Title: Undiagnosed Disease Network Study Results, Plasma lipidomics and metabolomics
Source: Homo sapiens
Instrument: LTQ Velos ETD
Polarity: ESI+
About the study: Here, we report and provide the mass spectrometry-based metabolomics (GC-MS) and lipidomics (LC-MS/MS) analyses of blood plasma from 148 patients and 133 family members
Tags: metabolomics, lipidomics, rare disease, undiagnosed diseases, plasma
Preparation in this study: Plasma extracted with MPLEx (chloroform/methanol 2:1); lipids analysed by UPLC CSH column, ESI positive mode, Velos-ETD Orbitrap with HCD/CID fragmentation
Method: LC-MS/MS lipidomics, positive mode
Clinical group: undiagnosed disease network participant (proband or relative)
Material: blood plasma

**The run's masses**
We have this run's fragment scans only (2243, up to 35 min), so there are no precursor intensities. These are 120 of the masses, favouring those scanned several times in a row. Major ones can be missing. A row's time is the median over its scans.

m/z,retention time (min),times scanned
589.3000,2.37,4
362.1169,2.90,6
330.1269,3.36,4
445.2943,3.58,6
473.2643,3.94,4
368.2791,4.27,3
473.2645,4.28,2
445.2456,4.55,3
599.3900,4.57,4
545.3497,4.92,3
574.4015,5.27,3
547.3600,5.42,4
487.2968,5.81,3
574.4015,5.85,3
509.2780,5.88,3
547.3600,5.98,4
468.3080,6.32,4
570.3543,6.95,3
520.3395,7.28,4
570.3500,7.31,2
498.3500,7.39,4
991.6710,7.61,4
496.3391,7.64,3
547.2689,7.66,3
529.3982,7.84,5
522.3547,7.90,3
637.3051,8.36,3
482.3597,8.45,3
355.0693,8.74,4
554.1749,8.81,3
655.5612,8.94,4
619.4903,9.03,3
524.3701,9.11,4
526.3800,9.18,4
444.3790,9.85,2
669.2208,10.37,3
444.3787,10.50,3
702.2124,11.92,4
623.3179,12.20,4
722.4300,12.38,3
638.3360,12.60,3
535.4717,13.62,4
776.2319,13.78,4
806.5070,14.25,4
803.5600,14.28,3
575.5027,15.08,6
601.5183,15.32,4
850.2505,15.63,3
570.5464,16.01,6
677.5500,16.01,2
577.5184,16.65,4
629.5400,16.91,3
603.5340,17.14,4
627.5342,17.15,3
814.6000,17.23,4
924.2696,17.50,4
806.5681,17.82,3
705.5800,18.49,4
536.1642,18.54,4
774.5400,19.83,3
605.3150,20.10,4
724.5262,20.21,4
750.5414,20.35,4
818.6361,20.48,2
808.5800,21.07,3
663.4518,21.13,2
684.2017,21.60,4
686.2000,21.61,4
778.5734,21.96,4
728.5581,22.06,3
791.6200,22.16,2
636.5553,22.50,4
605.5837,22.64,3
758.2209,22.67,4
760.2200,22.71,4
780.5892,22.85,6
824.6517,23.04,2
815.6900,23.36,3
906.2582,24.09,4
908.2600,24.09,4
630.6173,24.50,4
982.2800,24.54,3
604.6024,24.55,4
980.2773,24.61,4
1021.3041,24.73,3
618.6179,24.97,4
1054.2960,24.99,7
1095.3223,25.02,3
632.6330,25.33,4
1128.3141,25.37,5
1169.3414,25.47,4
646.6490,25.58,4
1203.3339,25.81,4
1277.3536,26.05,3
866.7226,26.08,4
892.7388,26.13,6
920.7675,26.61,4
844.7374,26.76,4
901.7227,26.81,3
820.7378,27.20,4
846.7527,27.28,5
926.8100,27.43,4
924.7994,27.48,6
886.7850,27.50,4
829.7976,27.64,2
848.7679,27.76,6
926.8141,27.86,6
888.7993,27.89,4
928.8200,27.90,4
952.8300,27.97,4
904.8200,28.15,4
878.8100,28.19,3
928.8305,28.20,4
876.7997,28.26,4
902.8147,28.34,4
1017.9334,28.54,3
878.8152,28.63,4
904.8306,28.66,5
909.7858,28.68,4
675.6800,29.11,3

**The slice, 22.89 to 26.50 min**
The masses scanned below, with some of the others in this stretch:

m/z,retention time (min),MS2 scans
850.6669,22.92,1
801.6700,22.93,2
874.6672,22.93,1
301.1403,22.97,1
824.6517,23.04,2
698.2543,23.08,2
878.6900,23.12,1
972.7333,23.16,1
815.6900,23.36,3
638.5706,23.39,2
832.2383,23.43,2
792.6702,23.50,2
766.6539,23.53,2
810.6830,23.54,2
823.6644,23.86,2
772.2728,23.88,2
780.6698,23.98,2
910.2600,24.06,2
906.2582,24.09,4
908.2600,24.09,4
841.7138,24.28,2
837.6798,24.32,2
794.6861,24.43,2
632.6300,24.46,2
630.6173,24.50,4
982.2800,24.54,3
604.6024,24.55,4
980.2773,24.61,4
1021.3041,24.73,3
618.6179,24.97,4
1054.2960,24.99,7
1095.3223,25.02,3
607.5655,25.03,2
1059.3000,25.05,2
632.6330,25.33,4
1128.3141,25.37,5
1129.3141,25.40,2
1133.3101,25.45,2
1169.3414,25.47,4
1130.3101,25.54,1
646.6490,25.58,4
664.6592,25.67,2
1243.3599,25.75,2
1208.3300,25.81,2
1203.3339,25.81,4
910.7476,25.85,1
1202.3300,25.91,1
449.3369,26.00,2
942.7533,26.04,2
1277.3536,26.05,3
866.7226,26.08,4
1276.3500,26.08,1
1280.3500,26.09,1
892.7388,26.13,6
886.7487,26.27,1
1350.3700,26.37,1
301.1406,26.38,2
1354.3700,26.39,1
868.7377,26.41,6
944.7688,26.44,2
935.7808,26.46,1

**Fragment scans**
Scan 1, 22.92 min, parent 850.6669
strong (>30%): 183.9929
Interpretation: Tentatively the lipid PC 42:3 (C50H94NO8P, [M+H-H2O]+).
Fragment ions:
183.9929 C7H5O4P+•

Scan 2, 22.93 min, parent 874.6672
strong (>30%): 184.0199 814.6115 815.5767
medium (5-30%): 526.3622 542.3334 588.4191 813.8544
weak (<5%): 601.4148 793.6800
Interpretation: Best ion formula, uncertain: C52H93NO7P+. A better scan would help confirm this.

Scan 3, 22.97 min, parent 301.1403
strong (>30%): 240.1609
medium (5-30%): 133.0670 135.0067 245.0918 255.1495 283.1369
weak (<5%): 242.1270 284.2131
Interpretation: The ion is C16H22NaO4+. This ion alone may not settle the call. Much of the strong signal is not assigned to this ion.

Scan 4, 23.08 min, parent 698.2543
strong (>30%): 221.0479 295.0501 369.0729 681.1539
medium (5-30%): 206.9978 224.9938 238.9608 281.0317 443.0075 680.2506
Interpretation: Reads as siloxane background ion. A better scan would help confirm this.

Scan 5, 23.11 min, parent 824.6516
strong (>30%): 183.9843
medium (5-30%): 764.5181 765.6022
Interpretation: Best ion formula, uncertain: C48H91NO7P+. Much of the strong signal is not assigned to this ion.

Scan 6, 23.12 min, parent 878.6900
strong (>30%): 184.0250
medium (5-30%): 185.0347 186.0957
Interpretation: Best ion formula, uncertain: C52H95NO7P+. What was isolated is the M+2 isotope of that ion.

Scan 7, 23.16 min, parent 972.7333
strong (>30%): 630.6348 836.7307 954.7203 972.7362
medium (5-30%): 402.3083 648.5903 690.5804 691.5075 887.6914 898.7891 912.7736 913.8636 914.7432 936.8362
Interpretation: Best ion formula, uncertain: C54H102NO13+.

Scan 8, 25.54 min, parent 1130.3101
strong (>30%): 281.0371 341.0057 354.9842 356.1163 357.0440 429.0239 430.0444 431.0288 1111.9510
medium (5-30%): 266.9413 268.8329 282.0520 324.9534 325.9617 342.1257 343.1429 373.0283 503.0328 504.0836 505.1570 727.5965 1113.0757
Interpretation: Reads as siloxane background ion. A better scan would help confirm this.

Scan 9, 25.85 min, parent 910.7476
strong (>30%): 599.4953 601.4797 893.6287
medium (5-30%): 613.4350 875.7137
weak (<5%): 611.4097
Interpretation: Best ion formula, uncertain: C57H100NO7+. A better scan would help confirm this.

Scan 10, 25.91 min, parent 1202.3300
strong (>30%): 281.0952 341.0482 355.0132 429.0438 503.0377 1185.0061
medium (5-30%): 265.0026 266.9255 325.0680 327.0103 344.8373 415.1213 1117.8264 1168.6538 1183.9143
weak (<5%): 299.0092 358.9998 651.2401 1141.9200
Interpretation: Reads as siloxane background ion. A better scan would help confirm this.

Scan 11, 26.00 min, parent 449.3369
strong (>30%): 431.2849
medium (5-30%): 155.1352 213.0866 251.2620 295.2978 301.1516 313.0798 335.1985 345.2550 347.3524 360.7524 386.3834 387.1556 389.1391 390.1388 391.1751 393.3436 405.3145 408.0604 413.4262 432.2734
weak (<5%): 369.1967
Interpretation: Best ion formula, uncertain: C26H45N2O4+. A better scan would help confirm this. Much of the strong signal is not assigned to this ion.

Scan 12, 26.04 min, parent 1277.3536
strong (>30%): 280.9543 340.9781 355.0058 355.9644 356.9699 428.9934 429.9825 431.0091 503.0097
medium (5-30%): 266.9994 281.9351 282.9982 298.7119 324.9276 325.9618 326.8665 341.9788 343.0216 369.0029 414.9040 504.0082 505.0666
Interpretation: Reads as siloxane background ion. A better scan would help confirm this.

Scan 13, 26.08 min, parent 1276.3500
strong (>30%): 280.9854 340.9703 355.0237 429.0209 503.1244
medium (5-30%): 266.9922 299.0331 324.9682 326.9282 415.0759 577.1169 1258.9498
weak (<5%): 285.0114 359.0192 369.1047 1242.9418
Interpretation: Reads as siloxane background ion. A better scan would help confirm this.

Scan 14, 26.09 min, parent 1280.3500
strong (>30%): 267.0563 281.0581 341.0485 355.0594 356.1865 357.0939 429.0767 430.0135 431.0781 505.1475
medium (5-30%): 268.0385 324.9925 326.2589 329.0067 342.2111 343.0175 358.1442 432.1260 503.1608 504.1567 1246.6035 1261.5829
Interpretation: Reads as siloxane background ion. A better scan would help confirm this.

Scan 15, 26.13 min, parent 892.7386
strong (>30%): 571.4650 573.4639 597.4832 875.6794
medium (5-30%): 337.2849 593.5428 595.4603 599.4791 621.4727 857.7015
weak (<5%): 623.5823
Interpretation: The ion is C57H98NO6+. A better scan would help confirm this.

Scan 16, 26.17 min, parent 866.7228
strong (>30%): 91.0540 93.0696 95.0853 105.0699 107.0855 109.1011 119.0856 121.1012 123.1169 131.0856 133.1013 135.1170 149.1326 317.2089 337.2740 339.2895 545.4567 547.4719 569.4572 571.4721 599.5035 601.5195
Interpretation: Lipid: TG 52:7 (C55H92O6, [M+NH4]+).
Fragment ions:
91.0540 C7H7+
93.0696 C7H9+
95.0853 C7H11+
105.0699 C8H9+
107.0855 C8H11+
109.1011 C8H13+
119.0856 C9H11+
121.1012 C9H13+
123.1169 C9H15+
131.0856 C10H11+
133.1013 C10H13+
135.1170 C10H15+
149.1326 C11H17+
337.2740 C21H37O3+
339.2895 C21H39O3+
545.4567 C35H61O4+
547.4719 C35H63O4+
569.4572 C37H61O4+
571.4721 C37H63O4+
599.5035 C39H67O4+
601.5195 C39H69O4+

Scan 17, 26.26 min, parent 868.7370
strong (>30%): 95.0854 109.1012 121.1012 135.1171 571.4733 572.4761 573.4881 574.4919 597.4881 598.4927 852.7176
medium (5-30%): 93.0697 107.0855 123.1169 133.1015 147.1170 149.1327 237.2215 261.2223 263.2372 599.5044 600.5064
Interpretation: triacylglycerol; TG 52:6; C55H94O6; [M+NH4]+. Sum composition; the individual chains are not resolved.
Fragment ions:
93.0697 C7H9+
95.0854 C7H11+
107.0855 C8H11+
109.1012 C8H13+
121.1012 C9H13+
123.1169 C9H15+
133.1015 C10H13+
135.1171 C10H15+
147.1170 C11H15+
149.1327 C11H17+
237.2215 C16H29O+
261.2223 C18H29O+
263.2372 C18H31O+
571.4733 C37H63O4+
573.4881 C37H65O4+
597.4881 C39H65O4+
599.5044 C39H67O4+
852.7176 C55H96O6+•

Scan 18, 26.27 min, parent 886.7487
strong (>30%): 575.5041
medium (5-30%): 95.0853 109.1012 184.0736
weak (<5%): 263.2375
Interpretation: Ion C55H100NO7+, likely [M+NH4]+ of C55H96O7; structure open.
Fragment ions:
95.0853 C7H11+
109.1012 C8H13+
263.2375 C18H31O+
575.5041 C37H67O4+

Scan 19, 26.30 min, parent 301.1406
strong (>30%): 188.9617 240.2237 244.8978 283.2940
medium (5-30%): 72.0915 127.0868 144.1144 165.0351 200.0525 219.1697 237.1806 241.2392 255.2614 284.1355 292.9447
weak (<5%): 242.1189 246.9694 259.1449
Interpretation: Best ion formula, uncertain: C16H22NaO4+. A better scan would help confirm this. Much of the strong signal is not assigned to this ion.

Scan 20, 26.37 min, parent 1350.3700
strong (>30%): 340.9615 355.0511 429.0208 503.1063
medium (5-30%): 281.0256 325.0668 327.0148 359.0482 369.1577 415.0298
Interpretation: Reads as siloxane background ion. A better scan would help confirm this.

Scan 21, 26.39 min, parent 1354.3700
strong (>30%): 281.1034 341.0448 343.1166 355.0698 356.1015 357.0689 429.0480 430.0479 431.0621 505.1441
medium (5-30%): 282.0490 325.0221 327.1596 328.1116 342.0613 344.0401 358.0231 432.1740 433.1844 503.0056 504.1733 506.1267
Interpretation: Reads as siloxane background ion. A better scan would help confirm this.

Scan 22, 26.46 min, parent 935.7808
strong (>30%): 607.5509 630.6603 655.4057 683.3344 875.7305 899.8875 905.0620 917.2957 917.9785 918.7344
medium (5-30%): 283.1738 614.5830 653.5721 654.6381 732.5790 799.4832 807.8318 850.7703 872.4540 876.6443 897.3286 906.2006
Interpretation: Best ion formula, uncertain: C59H103N2O6+. This ion alone may not settle the call.

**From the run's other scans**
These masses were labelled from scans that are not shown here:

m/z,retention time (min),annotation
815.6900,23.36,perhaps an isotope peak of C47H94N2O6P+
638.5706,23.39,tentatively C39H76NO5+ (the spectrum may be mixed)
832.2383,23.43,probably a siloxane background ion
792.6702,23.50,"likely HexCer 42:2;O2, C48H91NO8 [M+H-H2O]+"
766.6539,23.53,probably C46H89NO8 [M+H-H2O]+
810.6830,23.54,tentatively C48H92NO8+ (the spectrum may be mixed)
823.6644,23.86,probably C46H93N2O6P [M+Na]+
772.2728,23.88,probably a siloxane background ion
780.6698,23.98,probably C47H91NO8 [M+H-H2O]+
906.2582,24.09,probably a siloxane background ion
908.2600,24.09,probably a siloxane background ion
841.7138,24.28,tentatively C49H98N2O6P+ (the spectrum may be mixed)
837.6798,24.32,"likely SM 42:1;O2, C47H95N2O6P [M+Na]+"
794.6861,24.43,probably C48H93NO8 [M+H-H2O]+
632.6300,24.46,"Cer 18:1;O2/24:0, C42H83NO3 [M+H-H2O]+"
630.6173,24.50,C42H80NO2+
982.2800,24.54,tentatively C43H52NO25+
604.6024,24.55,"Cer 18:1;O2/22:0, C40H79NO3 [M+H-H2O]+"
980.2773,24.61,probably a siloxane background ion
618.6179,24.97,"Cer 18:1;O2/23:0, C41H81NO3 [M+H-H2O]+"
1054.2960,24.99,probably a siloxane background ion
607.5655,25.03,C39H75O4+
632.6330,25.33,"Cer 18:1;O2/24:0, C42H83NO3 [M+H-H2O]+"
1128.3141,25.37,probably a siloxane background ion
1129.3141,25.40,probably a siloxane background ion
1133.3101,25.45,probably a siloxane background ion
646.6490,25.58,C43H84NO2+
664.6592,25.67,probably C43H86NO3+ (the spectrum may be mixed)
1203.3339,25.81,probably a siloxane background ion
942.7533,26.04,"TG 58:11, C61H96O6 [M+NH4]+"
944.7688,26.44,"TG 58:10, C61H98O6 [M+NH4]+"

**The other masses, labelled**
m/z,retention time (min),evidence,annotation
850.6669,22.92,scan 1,"tentatively PC 42:3, C50H94NO8P [M+H-H2O]+"
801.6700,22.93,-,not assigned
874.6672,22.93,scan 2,tentatively C52H93NO7P+
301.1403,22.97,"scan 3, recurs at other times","probably C16H22NaO4+ (the spectrum may be mixed) (perhaps background, or a peak's tail)"
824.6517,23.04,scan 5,tentatively C48H91NO7P+ (the spectrum may be mixed)
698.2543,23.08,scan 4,probably a siloxane background ion
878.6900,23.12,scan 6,perhaps an isotope peak of C52H95NO7P+
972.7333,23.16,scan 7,tentatively C54H102NO13+
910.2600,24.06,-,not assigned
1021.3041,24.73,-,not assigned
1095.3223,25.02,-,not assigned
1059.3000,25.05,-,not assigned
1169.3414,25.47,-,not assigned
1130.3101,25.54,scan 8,probably a siloxane background ion
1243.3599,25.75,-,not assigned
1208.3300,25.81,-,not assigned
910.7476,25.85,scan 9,tentatively C57H100NO7+
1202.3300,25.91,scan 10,probably a siloxane background ion
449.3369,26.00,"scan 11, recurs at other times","tentatively C26H45N2O4+ (the spectrum may be mixed) (perhaps background, or a peak's tail)"
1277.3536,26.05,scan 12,probably a siloxane background ion
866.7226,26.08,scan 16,"TG 52:7, C55H92O6 [M+NH4]+"
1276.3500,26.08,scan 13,probably a siloxane background ion
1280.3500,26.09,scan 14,probably a siloxane background ion
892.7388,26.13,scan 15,probably C57H98NO6+
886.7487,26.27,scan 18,probably C55H96O7 [M+NH4]+
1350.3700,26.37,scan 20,probably a siloxane background ion
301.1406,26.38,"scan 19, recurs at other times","tentatively C16H22NaO4+ (the spectrum may be mixed) (perhaps background, or a peak's tail)"
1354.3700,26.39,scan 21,probably a siloxane background ion
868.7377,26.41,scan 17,"TG 52:6, C55H94O6 [M+NH4]+"
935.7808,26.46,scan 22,tentatively C59H103N2O6+